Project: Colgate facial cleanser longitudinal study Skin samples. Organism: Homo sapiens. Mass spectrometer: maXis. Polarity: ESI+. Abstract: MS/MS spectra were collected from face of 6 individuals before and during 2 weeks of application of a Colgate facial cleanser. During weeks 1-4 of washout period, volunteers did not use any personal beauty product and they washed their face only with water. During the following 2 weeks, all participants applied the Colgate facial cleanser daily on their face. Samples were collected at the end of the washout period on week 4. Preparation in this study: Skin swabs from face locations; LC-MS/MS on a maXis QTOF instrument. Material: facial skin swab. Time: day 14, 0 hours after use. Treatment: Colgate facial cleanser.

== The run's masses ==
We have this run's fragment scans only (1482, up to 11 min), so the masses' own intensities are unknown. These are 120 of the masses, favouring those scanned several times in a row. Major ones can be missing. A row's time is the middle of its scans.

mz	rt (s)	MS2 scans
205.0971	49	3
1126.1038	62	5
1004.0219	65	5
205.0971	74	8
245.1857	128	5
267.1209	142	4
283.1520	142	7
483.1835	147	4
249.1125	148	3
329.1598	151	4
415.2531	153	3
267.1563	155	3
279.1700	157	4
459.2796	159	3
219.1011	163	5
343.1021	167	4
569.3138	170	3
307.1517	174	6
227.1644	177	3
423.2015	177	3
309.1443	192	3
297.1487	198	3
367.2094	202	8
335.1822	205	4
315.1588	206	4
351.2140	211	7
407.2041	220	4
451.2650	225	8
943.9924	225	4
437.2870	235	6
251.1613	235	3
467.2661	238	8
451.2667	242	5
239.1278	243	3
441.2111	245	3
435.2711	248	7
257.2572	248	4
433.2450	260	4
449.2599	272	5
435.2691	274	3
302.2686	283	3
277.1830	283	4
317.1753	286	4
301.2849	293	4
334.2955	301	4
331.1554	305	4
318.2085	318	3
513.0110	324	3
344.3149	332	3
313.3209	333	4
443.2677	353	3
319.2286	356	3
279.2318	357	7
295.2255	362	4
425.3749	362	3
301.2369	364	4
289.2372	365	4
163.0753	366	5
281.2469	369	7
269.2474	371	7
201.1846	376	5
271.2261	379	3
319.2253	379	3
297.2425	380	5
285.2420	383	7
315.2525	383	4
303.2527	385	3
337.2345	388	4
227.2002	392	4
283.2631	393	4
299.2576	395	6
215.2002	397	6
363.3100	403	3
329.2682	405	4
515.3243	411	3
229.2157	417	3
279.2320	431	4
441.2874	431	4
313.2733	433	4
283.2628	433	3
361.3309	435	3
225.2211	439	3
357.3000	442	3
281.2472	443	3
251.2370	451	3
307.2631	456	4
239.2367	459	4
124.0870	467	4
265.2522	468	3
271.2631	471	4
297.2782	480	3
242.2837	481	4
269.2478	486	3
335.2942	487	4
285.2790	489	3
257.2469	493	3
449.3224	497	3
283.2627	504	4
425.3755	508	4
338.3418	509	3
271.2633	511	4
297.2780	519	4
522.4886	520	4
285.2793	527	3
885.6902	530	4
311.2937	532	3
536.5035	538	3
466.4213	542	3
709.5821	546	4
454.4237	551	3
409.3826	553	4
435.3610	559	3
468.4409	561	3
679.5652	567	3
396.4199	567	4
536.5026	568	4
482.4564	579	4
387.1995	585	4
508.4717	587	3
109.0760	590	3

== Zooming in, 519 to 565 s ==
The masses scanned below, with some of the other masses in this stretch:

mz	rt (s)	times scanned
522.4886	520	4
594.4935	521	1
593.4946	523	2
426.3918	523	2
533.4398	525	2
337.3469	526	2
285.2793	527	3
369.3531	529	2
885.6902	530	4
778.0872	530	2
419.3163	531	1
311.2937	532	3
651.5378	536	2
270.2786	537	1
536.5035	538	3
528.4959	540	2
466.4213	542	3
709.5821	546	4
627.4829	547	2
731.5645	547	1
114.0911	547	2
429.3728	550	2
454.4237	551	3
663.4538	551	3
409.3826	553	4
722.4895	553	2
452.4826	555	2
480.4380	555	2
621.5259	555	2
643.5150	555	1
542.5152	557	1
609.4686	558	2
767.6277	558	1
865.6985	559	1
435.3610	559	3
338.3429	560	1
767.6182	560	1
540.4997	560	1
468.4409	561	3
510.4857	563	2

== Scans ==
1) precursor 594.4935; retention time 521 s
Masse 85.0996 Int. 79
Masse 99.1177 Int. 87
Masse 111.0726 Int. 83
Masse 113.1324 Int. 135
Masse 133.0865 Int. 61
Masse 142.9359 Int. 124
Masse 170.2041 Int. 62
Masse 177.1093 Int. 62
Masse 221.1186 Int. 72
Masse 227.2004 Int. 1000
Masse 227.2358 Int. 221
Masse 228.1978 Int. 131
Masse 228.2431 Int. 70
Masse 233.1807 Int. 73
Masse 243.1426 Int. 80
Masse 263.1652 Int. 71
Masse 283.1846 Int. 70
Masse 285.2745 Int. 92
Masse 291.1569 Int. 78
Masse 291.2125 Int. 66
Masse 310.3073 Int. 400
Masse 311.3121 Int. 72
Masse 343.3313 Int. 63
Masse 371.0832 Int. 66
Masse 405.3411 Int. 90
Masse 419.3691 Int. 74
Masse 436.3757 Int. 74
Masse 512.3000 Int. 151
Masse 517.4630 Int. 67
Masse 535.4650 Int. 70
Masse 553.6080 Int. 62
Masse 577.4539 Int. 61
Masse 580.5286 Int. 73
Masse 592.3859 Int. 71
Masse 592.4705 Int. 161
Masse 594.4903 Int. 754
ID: Low-mass fragments fit 113.1324 C8H17+, 99.1177 C7H15+.

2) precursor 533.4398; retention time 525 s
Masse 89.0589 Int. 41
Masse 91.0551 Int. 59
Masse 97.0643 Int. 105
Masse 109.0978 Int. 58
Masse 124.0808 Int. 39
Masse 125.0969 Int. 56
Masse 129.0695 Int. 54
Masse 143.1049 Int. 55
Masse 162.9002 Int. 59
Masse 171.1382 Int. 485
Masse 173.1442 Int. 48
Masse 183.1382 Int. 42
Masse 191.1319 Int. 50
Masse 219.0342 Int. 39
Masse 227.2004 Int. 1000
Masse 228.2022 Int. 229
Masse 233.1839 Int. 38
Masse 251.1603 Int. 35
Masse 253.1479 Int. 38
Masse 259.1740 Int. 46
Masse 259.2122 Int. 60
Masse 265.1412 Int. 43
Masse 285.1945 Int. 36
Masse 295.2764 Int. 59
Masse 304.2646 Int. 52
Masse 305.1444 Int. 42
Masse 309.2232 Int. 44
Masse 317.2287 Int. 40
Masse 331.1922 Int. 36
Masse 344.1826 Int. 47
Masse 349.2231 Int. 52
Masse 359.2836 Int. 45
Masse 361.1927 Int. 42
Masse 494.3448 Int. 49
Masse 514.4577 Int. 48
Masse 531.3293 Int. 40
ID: Ion formula probably C30H61O7+. (p = 0.62).
Assigned peaks:
  91.0551 = C7H7+
  97.0643 = C6H9O+
  125.0969 = C8H13O+
  129.0695 = C10H9+
  171.1382 = C10H19O2+
  183.1382 = C11H19O2+
  227.2004 = C14H27O2+
  349.2231 = C17H33O7+

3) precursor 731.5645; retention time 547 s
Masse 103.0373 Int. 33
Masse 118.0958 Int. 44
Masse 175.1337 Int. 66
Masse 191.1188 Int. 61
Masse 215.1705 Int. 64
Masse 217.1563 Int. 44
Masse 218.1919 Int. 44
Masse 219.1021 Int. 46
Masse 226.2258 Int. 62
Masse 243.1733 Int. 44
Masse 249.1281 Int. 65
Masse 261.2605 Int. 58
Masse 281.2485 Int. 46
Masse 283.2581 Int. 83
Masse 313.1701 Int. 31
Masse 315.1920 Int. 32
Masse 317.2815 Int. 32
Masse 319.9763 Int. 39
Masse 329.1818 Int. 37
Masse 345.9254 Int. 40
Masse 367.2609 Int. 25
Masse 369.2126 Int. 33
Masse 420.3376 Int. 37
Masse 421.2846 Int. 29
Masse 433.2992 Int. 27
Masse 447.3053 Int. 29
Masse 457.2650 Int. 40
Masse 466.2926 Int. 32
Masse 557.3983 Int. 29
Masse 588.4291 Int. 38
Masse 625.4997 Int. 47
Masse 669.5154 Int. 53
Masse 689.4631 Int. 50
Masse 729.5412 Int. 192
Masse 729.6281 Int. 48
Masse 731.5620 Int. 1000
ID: Ion formula probably C39H80NaO10+. This ion alone may not settle the call.

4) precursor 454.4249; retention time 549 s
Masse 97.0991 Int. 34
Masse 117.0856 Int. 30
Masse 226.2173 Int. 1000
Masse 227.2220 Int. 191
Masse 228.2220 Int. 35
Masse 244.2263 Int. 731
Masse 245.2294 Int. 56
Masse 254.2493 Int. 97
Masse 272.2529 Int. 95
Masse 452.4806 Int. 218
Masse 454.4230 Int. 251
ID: C28H56NO3+; most likely C28H55NO3 as [M+H]+. No structure assigned. (p = 0.98).
Assigned peaks:
  226.2173 = C14H28NO+
  244.2263 = C14H30NO2+
  254.2493 = C16H32NO+
  454.4230 = C28H56NO3+ (precursor)
Candidates for C28H55NO3 [M+H]+, with the chance of each:
  CCCCCCCCCCCCCC(=O)OCCNC(=O)CCCCCCCCCCC (in silico): 16%
  N-dodecanoyl-N-(2-hydroxyethyl)tetradecanamide, CCCCCCCCCCCCCC(=O)N(CCO)C(=O)CCCCCCCCCCC: 4%
  other: 80%

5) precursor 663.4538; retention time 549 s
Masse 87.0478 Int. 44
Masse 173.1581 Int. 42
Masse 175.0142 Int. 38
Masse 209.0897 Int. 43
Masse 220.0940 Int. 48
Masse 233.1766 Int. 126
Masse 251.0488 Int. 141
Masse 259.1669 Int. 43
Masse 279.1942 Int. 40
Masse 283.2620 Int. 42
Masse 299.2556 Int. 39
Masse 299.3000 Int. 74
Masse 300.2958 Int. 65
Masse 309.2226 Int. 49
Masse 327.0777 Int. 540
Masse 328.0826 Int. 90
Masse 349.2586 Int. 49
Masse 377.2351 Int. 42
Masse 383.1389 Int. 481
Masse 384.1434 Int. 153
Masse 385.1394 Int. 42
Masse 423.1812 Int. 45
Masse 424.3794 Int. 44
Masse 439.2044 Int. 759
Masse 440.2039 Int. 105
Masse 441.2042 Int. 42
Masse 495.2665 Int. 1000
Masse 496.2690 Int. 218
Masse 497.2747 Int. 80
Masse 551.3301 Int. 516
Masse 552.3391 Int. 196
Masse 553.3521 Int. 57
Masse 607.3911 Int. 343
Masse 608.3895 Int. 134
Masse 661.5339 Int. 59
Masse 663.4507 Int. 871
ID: C42H63O4P, [M+H]+: Tris(2,4-di-tert-butylphenyl)phosphate or an isomer (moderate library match). CC(C)(C)c1ccc(OP(=O)(Oc2ccc(C(C)(C)C)cc2C(C)(C)C)Oc2ccc(C(C)(C)C)cc2C(C)(C)C)c(C(C)(C)C)c1.
Assigned peaks:
  383.1389 = C22H24O4P+
  439.2044 = C26H32O4P+
  495.2665 = C30H40O4P+
  551.3301 = C34H48O4P+
  607.3911 = C38H56O4P+ (C4H8 lost)
  663.4507 = C42H64O4P+ (precursor)

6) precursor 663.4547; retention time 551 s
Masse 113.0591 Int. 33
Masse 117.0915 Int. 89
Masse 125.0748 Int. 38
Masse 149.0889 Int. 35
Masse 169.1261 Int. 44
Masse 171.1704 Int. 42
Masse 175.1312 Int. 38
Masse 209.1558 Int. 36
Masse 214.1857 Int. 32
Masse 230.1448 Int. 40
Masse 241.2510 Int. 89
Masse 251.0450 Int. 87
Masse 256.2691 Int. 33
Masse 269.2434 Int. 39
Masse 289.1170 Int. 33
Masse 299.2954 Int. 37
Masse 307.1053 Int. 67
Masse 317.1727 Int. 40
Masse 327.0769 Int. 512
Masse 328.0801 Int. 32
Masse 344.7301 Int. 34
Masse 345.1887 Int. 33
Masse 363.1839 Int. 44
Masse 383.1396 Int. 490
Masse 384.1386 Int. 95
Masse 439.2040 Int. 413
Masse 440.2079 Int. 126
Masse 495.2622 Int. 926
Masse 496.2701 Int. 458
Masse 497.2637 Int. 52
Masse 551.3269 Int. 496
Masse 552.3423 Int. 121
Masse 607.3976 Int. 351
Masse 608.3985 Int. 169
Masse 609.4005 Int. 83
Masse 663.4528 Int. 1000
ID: The ion is C42H64O4P+. (p = 0.94).
Assigned peaks:
  241.2510 = C16H33O+
  251.0450 = C12H12O4P+
  327.0769 = C18H16O4P+
  383.1396 = C22H24O4P+
  439.2040 = C26H32O4P+
  495.2622 = C30H40O4P+
  551.3269 = C34H48O4P+
  663.4528 = C42H64O4P+ (precursor)

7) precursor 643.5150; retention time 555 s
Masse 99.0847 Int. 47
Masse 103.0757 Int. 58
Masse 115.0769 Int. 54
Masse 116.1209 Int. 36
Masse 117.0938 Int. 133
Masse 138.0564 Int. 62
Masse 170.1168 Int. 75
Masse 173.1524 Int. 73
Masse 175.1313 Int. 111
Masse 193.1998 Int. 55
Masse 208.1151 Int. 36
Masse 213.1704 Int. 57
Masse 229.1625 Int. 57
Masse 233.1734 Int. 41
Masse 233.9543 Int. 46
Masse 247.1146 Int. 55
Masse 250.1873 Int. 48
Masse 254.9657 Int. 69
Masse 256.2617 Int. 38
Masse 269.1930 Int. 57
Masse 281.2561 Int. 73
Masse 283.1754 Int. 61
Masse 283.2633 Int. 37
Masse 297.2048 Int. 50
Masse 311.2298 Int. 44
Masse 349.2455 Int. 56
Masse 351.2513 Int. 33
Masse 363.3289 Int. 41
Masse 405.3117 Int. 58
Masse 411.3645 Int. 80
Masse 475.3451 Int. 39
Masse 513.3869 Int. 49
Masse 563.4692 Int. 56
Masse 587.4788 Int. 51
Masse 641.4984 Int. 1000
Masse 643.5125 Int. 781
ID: Ion formula probably C35H72NaO8+. This ion alone may not settle the call.

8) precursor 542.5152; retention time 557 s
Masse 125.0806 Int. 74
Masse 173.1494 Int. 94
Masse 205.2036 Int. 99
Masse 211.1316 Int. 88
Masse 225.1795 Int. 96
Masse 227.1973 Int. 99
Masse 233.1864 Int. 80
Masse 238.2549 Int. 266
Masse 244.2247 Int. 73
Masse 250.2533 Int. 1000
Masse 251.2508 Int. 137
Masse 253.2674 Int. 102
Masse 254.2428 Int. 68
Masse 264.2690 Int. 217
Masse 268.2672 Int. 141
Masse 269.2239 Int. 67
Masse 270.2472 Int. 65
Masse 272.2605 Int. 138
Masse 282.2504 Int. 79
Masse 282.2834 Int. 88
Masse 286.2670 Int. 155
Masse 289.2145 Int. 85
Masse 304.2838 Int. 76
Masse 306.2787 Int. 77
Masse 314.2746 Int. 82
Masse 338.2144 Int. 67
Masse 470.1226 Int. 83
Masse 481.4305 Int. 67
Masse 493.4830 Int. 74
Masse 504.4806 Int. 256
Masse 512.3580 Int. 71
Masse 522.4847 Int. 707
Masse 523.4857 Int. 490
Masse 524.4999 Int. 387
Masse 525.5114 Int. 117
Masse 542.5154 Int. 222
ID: Ion formula probably C33H68NO4+.

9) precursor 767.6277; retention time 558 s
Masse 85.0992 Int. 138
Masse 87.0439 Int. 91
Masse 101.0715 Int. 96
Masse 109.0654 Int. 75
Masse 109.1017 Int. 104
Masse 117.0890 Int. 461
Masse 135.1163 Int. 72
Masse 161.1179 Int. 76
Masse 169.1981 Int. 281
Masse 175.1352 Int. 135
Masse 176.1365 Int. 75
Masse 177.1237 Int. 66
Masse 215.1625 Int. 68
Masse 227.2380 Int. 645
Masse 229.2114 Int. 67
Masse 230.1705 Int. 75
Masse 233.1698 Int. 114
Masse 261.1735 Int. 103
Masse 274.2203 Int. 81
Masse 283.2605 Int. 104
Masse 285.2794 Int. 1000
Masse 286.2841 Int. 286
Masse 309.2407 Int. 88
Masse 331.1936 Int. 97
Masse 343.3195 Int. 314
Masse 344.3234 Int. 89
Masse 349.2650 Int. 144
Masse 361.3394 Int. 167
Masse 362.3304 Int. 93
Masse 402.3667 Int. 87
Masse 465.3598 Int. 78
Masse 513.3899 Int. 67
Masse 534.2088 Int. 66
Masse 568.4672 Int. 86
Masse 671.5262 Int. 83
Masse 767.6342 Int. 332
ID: Low-mass fragments fit 135.1163 C10H15+, 109.1017 C8H13+, 109.0654 C7H9O+, 101.0715 C4H9N2O+, 87.0439 C4H7O2+.

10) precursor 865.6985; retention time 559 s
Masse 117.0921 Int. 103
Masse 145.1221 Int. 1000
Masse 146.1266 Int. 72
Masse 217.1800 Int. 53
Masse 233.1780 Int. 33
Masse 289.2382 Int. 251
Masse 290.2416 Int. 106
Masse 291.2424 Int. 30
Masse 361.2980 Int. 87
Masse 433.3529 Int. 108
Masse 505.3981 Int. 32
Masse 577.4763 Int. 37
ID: Ion formula probably C48H97O12+. A better scan would help confirm this. (p = 0.80).
Assigned peaks:
  117.0921 = C6H13O2+
  145.1221 = C8H17O2+
  217.1800 = C12H25O3+
  289.2382 = C16H33O4+
  433.3529 = C24H49O6+

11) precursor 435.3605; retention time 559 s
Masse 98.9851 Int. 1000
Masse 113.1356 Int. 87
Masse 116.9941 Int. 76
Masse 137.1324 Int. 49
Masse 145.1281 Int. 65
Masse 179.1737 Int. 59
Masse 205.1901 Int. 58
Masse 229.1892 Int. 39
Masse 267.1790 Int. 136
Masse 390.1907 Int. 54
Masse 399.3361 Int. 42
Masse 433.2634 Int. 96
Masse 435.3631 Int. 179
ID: [M+H]+ of C24H51O4P; a weak lead is Tris(2-ethylhexyl)phosphate, CCCCC(CC)COP(=O)(OCC(CC)CCCC)OCC(CC)CCCC or something close to it. (p = 0.59). Likely class: Organic phosphoric acids and derivatives. A better scan would help confirm this.
Assigned peaks:
  98.9851 = H4O4P+
  137.1324 = C10H17+
  435.3631 = C24H52O4P+ (precursor)
Candidates for C24H51O4P [M+H]+, with the chance of each:
  Tris(2-ethylhexyl)phosphate, CCCCC(CC)COP(=O)(OCC(CC)CCCC)OCC(CC)CCCC: 35%
  didodecyl hydrogen phosphate, CCCCCCCCCCCCOP(=O)(O)OCCCCCCCCCCCC: 6%
  trioctyl phosphate, CCCCCCCCOP(=O)(OCCCCCCCC)OCCCCCCCC: 4%
  other: 55%

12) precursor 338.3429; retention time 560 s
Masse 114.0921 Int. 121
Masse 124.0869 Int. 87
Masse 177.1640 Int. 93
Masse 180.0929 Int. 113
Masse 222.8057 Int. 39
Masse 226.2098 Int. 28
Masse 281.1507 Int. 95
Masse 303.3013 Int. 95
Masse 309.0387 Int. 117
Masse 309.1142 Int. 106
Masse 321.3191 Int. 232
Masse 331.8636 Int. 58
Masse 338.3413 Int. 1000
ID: The ion is C22H44NO+. A better scan would help confirm this.

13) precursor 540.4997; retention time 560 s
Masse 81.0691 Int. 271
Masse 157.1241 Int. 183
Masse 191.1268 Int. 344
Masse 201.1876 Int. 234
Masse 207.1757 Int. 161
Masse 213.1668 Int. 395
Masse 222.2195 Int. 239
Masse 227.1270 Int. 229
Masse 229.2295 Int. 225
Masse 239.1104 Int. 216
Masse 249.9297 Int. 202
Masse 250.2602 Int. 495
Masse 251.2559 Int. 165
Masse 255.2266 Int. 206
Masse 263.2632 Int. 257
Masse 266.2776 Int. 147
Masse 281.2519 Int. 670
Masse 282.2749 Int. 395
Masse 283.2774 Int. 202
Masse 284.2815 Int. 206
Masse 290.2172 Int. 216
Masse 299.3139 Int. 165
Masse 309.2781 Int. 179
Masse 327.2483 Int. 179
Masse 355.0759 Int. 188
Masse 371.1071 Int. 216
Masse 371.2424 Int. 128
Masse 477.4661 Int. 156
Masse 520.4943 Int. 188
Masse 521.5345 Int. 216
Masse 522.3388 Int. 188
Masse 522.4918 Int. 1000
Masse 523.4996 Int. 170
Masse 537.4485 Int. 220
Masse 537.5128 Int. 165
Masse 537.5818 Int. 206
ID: Ion formula probably C33H66NO4+. Much of the strong signal is not assigned to this ion.

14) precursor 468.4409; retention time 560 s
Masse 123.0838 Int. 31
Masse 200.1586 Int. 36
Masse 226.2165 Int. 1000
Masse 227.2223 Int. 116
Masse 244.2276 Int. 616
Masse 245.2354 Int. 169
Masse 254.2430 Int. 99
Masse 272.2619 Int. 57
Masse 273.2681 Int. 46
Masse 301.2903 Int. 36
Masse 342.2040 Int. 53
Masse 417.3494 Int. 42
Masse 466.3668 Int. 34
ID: C29H58NO3+; most likely C29H57NO3 as [M+H]+. No structure assigned. (p = 0.78). Likely class: Fatty Acyls. A better scan would help confirm this.
Assigned peaks:
  226.2165 = C14H28NO+
  244.2276 = C14H30NO2+

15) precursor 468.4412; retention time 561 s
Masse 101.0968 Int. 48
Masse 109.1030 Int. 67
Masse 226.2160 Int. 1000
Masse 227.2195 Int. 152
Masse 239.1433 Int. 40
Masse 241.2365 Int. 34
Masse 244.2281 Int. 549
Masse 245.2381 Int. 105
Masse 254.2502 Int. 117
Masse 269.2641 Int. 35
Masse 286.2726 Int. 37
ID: C29H58NO3+; most likely C29H57NO3 as [M+H]+. No structure assigned. (p = 0.94).
Assigned peaks:
  101.0968 = C6H13O+
  226.2160 = C14H28NO+
  244.2281 = C14H30NO2+
Candidates for C29H57NO3 [M+H]+, with the chance of each:
  CCCCCCCCCCCCCCC(=O)NCCCCCCCCCCCCCC(=O)O (in silico): 14%
  other: 86%

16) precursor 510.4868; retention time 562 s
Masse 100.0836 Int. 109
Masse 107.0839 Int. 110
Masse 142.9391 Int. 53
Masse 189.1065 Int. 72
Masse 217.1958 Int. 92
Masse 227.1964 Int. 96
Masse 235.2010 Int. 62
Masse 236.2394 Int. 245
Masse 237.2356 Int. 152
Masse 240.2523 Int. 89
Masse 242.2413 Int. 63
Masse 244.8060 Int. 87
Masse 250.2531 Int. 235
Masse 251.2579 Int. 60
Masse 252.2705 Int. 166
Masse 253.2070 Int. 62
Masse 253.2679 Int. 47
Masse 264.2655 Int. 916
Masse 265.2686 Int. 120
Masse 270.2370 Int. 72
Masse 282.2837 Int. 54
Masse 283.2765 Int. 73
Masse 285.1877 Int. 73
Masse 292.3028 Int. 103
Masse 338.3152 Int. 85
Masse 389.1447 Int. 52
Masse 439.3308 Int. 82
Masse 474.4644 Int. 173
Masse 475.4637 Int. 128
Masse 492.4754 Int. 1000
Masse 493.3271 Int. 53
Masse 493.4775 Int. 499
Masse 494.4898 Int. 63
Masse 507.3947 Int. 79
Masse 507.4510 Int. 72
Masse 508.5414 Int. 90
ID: The ion is C32H64NO3+. A better scan would help confirm this. Much of the strong signal is not assigned to this ion.

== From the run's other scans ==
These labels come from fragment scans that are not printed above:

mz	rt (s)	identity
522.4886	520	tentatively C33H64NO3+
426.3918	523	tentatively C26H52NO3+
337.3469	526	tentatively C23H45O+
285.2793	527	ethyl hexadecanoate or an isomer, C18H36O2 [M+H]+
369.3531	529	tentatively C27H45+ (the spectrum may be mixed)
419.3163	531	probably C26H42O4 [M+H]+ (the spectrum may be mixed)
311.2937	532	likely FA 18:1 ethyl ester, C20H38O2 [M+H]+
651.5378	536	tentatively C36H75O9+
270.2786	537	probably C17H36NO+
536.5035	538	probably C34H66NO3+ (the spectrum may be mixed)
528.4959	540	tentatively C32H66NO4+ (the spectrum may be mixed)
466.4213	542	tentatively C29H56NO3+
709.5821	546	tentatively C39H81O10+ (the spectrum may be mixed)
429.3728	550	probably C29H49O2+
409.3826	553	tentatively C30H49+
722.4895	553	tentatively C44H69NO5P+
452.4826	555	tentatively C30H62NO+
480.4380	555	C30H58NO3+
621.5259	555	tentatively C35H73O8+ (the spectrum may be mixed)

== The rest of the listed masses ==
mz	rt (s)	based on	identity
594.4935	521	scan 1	unknown
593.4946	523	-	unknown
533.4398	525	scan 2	tentatively C30H61O7+
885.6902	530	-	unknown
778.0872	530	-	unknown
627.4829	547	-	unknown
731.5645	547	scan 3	tentatively C39H80NaO10+
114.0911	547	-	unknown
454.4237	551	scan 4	probably C28H55NO3 [M+H]+
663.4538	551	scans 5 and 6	tentatively Tris(2,4-di-tert-butylphenyl)phosphate or an isomer, C42H63O4P [M+H]+, usually a lab contaminant
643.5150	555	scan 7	tentatively C35H72NaO8+
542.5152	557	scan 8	tentatively C33H68NO4+
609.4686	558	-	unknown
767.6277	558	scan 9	unknown
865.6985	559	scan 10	tentatively C48H97O12+
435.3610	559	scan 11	tentatively Tris(2-ethylhexyl)phosphate or an isomer, C24H51O4P [M+H]+, usually a lab contaminant
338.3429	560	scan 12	probably C22H44NO+
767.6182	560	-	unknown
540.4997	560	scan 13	tentatively C33H66NO4+ (the spectrum may be mixed)
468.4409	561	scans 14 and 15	probably C29H57NO3 [M+H]+
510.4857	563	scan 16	probably C32H64NO3+ (the spectrum may be mixed)